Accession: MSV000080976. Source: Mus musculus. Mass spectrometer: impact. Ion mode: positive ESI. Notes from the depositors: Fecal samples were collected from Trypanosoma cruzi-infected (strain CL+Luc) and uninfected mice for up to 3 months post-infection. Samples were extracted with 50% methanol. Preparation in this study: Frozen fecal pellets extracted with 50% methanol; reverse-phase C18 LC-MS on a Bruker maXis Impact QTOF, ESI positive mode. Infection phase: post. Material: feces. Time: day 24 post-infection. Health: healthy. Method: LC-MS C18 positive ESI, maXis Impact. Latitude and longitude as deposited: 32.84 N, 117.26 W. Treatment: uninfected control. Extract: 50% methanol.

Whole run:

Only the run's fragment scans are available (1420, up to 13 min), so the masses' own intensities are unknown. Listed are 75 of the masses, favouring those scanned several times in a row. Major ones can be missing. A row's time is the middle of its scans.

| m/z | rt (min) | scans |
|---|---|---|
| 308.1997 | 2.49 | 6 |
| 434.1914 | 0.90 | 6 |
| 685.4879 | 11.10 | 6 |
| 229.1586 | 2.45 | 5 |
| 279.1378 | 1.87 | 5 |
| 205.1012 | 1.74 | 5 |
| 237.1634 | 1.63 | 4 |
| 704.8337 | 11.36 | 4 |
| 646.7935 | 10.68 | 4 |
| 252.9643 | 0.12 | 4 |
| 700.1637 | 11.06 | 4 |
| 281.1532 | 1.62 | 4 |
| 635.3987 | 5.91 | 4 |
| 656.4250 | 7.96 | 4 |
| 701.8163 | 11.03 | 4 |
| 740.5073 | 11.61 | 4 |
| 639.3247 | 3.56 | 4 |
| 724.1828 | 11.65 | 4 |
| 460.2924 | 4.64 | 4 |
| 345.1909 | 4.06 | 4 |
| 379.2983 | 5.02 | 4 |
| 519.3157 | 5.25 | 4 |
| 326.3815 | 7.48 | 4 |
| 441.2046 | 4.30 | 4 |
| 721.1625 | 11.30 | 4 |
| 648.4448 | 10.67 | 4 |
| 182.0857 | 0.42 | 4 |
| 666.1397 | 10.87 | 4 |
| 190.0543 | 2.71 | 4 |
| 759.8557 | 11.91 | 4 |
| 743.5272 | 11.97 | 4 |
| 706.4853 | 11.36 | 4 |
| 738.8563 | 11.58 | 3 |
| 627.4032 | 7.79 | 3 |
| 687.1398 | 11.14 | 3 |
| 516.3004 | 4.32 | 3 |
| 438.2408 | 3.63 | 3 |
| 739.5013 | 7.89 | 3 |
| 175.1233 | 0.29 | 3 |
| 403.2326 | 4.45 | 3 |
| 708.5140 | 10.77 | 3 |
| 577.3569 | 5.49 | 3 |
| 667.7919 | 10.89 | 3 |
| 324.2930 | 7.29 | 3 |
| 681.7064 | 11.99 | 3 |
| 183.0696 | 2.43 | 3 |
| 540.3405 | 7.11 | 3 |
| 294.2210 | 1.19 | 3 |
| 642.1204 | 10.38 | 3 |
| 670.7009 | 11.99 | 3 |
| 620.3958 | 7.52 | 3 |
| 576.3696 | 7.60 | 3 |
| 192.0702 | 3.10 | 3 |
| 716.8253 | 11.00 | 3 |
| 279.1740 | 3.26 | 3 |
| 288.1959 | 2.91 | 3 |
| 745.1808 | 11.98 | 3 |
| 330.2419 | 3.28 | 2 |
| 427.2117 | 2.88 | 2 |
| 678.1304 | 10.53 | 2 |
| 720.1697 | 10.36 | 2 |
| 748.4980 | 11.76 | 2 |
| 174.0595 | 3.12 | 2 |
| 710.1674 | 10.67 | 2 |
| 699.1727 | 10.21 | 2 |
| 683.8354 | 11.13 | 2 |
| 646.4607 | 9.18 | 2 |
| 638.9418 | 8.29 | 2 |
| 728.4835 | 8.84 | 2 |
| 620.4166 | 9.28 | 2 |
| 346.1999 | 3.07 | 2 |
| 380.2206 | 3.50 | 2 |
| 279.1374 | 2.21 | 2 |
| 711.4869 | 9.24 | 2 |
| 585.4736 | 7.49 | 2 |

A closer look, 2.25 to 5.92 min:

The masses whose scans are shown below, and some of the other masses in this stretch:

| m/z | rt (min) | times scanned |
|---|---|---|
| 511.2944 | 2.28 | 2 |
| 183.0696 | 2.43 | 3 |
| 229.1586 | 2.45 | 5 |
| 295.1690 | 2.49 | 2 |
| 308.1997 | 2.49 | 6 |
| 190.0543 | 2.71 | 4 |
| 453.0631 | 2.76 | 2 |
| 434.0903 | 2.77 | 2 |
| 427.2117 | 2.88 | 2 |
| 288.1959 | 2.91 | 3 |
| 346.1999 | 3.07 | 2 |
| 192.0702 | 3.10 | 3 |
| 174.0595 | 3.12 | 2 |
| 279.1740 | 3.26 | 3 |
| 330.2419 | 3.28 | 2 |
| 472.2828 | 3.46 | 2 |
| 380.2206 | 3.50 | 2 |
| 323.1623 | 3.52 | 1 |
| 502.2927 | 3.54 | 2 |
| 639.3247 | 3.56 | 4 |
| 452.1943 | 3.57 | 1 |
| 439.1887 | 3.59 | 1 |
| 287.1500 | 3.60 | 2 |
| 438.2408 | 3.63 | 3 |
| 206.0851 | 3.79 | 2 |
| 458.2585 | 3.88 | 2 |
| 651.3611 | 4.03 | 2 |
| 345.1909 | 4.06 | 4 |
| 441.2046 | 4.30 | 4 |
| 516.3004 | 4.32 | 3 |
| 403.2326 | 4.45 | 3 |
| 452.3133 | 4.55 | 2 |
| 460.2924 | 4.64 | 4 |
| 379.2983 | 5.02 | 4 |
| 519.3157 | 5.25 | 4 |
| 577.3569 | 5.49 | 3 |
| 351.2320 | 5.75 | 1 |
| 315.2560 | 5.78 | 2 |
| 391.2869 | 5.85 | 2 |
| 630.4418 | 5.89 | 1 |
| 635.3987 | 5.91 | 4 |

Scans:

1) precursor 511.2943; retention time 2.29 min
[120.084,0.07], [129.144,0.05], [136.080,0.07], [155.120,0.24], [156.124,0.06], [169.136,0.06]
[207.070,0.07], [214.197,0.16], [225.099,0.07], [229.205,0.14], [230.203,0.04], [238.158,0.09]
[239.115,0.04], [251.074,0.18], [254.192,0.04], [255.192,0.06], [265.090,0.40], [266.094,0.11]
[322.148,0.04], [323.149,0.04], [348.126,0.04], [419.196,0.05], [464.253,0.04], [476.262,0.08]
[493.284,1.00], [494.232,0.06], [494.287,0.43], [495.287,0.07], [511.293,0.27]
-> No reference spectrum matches. No formula scored well. Precursor loses H2O to 493.284. By mass alone: 169.136 C9H17N2O+, 155.120 C8H15N2O+.

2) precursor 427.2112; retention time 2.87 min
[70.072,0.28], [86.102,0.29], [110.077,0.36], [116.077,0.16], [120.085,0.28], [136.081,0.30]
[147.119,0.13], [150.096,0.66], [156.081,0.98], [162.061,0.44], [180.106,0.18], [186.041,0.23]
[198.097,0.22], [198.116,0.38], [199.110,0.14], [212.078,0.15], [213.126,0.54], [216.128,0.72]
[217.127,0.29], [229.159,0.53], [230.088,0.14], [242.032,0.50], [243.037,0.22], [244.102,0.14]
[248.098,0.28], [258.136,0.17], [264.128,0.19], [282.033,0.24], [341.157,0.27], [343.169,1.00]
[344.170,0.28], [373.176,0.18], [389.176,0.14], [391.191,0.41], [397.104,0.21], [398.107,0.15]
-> Likely calcium adduct ion: CaC16H37NO9+.

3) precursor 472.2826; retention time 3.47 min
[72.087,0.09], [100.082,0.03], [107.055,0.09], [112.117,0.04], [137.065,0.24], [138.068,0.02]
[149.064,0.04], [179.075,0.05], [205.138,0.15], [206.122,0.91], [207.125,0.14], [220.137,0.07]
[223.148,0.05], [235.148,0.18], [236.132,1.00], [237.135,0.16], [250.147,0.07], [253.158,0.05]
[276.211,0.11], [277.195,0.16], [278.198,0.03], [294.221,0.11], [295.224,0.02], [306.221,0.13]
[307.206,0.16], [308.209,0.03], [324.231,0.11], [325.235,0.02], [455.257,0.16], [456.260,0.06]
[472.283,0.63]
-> Ion formula probably C26H38N3O5+.
Ranked candidates for C26H37N3O5 [M+H]+: COc1cc(CCC(=O)NCCCN(CCCCN)C(=O)CCc2ccc(O)cc2)ccc1O (in silico) (7%); COc1cc(CCC(=O)NCCCCNCCCNC(=O)CCc2ccc(O)cc2)ccc1O (in silico) (3%); other (90%)
Peak formulas, by exact mass: 223.148: C17H19+; 235.148: C18H19+; 455.257: C26H35N2O5+; 472.283: C26H38N3O5+ (precursor)

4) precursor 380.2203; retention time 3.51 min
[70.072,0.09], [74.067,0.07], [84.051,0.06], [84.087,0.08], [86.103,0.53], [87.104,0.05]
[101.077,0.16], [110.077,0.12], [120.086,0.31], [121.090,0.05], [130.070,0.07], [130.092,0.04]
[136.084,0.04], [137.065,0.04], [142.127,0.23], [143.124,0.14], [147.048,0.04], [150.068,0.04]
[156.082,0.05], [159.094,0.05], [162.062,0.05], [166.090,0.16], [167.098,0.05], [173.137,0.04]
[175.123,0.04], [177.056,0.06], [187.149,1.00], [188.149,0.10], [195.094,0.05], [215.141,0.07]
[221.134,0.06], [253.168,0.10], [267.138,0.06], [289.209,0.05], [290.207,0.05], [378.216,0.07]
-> Ion C19H30N3O5+, likely [M+H]+ of C19H29N3O5; structure open. Much of the strong signal is not assigned to this ion.

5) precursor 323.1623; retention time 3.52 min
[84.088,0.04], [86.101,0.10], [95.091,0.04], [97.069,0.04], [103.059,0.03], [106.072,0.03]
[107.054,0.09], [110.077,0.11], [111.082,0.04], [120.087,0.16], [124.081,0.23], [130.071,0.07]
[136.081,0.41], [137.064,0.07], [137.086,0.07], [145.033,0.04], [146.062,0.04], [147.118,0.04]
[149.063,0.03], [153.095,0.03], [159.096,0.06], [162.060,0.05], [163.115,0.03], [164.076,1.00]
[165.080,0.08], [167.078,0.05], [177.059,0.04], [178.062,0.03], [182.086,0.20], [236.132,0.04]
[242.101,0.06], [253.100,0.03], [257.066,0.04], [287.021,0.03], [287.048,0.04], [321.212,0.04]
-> Ion formula probably C16H23N2O5+. Much of the strong signal is not assigned to this ion.

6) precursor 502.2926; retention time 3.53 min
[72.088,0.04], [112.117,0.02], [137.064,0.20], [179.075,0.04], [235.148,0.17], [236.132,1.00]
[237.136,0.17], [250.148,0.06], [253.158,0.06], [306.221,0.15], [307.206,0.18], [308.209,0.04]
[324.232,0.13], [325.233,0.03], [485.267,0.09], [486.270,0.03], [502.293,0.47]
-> Ion formula probably C27H40N3O6+.
Ranked candidates for C27H39N3O6 [M+H]+: COc1cc(CCC(=O)NCCCN(CCCCN)C(=O)CCc2ccc(O)c(OC)c2)ccc1O (in silico) (9%); COc1cc(CCC(=O)NCCCCNCCCNC(=O)CCc2ccc(O)c(OC)c2)ccc1O (in silico) (4%); other (87%)
Peak formulas, by exact mass: 235.148: C18H19+; 485.267: C27H37N2O6+; 502.293: C27H40N3O6+ (precursor)

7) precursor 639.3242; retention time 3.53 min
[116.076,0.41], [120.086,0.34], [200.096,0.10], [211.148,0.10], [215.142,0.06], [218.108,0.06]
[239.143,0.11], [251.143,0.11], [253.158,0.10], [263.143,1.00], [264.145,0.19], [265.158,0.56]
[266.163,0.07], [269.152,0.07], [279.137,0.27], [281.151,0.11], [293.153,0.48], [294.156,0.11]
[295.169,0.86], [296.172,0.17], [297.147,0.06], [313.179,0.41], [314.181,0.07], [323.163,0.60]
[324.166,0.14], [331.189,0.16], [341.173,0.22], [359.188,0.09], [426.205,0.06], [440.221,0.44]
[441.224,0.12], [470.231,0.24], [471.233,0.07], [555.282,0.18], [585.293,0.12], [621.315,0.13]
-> Ion formula probably C30H47N4O11+.
Ranked candidates for C30H46N4O11 [M+H]+: CC(C)CC(NC(=O)C(NCC(=O)C(O)C(O)C(O)CO)C(C)O)C(=O)NC(Cc1ccccc1)C(=O)N1CCCC1C(=O)O (in silico) (14%); other (86%)
Peak formulas, by exact mass: 211.148: C16H19+; 269.152: C13H21N2O4+; 281.151: C14H21N2O4+; 297.147: C14H21N2O5+; 331.189: C15H27N2O6+; 341.173: C16H25N2O6+; 359.188: C21H27O5+; 585.293: C30H41N4O8+; 621.315: C30H45N4O10+

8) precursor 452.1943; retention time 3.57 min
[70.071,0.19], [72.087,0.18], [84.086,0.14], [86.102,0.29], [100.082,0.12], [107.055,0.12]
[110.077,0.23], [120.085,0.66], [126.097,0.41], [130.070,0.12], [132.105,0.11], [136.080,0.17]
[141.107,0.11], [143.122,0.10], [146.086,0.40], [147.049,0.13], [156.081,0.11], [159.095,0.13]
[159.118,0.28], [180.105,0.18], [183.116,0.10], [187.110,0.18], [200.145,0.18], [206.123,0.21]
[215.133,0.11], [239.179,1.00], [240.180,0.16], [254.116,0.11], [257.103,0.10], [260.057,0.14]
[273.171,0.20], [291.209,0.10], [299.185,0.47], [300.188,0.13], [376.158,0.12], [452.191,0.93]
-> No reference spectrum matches. No formula scored well.

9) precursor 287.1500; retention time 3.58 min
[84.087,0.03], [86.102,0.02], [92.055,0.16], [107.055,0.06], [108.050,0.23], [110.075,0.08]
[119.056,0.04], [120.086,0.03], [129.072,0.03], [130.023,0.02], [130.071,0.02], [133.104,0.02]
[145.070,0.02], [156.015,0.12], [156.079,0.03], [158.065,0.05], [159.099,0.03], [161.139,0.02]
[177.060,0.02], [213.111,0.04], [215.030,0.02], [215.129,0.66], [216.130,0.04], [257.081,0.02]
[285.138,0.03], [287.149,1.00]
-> Ion C12H24NaO6+, likely [M+Na]+ of C12H24O6; structure open. Likely class: Carboxylic acids and derivatives. A better scan would help confirm this.
Ranked candidates for C12H24O6 [M+Na]+: 3-[2-[2-(2-propoxyethoxy)ethoxy]ethoxy]propanoic acid, CCCOCCOCCOCCOCCC(=O)O (39%); other (61%)
Peak formulas, by exact mass: 213.111: C9H18NaO4+; 215.129: C11H19O4+; 287.149: C12H24NaO6+ (precursor)

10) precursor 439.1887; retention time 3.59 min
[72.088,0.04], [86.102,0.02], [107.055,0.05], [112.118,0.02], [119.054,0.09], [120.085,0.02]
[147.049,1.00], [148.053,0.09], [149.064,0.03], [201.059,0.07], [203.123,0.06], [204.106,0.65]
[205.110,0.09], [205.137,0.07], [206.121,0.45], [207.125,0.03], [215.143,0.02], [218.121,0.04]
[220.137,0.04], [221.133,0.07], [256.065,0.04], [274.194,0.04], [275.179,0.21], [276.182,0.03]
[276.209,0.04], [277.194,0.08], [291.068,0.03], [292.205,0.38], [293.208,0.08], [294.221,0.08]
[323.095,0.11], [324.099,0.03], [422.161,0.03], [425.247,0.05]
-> Ion formula probably C24H27N2O6+. A better scan would help confirm this. Much of the strong signal is not assigned to this ion.

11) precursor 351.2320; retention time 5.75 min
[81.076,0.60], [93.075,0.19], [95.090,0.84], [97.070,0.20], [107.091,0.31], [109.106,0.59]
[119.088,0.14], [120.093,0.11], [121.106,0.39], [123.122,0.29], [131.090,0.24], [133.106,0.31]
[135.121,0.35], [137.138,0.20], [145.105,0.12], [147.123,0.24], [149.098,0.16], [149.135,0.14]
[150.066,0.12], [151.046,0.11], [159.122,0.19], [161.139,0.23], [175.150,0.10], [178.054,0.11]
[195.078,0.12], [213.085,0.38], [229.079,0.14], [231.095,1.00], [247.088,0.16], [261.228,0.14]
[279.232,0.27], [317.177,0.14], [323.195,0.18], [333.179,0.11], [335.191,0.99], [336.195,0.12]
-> Ion formula probably C24H31O2+. Possibly formed in the source. Much of the strong signal is not assigned to this ion.

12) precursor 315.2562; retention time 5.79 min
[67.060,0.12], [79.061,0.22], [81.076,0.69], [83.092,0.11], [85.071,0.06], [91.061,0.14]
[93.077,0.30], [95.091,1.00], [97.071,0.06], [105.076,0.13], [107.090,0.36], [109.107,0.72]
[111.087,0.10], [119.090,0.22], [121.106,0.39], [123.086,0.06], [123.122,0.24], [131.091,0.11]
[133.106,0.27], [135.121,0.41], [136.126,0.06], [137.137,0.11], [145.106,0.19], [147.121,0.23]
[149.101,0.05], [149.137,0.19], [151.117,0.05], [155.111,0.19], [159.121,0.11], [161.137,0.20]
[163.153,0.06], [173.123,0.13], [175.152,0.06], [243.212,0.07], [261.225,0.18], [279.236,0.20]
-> Ion C18H35O4+, likely [M+H]+ of C18H34O4; structure open. Much of the strong signal is not assigned to this ion.

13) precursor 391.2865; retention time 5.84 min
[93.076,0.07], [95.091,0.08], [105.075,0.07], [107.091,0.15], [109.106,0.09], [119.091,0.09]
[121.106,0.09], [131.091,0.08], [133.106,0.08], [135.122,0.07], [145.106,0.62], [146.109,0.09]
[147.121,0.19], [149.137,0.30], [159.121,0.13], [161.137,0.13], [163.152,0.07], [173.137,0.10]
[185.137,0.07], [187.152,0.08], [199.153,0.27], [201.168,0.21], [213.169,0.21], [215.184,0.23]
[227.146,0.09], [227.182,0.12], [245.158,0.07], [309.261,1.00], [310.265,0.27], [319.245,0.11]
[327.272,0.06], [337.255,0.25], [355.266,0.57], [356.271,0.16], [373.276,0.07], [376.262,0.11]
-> The ion is C24H39O4+. A better scan would help confirm this.

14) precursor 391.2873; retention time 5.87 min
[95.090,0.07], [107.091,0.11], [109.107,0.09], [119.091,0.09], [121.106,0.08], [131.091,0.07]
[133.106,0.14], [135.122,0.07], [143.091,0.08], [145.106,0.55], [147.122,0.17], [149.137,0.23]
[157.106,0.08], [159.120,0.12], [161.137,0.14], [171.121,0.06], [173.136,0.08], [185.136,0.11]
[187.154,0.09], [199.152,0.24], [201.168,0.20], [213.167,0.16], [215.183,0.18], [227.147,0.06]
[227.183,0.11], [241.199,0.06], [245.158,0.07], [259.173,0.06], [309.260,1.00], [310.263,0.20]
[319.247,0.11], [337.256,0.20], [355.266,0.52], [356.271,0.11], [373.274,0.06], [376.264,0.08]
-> The ion is C24H39O4+. A better scan would help confirm this. Much of the strong signal is not assigned to this ion.

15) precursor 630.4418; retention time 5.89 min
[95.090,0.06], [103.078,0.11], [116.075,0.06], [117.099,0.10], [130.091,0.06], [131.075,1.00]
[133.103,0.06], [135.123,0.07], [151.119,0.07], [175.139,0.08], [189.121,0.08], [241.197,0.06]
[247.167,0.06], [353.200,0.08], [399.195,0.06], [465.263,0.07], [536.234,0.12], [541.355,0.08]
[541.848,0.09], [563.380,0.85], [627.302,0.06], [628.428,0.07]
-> The ion is C30H64NO12+. A better scan would help confirm this. Much of the strong signal is not assigned to this ion.

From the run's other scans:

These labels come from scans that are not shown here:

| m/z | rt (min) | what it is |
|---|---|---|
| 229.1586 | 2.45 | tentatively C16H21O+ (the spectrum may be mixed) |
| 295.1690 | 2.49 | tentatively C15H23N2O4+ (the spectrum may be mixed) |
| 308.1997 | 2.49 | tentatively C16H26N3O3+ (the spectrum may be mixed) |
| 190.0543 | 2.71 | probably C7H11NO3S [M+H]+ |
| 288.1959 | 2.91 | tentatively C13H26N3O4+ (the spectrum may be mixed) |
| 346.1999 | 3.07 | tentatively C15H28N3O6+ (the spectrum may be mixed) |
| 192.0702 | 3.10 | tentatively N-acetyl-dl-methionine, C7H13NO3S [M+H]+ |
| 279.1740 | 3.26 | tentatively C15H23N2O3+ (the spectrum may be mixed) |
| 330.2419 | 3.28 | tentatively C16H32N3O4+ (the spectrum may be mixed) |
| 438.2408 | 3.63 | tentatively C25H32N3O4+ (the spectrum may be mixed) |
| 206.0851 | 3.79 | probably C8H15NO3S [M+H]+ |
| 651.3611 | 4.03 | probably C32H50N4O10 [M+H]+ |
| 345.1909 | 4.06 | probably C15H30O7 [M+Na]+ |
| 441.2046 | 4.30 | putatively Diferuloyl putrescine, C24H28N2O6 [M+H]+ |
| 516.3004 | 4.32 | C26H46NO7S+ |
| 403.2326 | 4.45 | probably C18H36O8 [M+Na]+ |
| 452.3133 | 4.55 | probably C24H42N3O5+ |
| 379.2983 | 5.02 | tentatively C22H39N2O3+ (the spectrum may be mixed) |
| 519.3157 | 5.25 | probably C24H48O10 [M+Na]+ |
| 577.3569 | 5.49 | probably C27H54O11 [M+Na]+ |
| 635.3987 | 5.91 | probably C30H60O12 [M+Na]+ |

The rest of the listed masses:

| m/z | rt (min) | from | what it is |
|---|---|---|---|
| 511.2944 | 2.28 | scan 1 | no label |
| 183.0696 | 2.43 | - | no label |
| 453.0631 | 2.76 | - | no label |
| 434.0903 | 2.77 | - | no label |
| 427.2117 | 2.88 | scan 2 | probably a calcium adduct ion |
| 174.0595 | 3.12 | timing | probably [M+H-H2O]+ of the molecule that gives 192.0702 (tentatively N-acetyl-dl-methionine) |
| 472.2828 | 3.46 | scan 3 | tentatively C26H38N3O5+ |
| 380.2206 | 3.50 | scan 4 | probably C19H29N3O5 [M+H]+ (the spectrum may be mixed) |
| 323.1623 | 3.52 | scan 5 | tentatively C16H23N2O5+ (the spectrum may be mixed) |
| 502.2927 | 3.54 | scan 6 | tentatively C27H40N3O6+ |
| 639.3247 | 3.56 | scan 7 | tentatively C30H47N4O11+ |
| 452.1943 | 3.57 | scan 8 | no label |
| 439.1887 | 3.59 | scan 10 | tentatively C24H27N2O6+ (the spectrum may be mixed) |
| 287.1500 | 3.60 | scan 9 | probably C12H24O6 [M+Na]+ |
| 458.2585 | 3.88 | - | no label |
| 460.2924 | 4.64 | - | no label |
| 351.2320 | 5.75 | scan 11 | tentatively C24H31O2+ (the spectrum may be mixed) |
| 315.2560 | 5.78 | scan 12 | probably C18H34O4 [M+H]+ (the spectrum may be mixed) |
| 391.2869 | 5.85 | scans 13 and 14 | probably C24H39O4+ |
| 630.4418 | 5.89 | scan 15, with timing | probably [M+NH4]+ of the molecule that gives 635.3987 (C30H60O12) |

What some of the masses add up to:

- At 3.10 min, 2 masses probably come from one molecule, tentatively N-acetyl-dl-methionine (C7H13NO3S): 192.0702 [M+H]+ and 174.0595 [M+H-H2O]+.
- At 5.91 min, 2 masses probably come from one molecule, C30H60O12: 635.3987 [M+Na]+ and 630.4418 [M+NH4]+.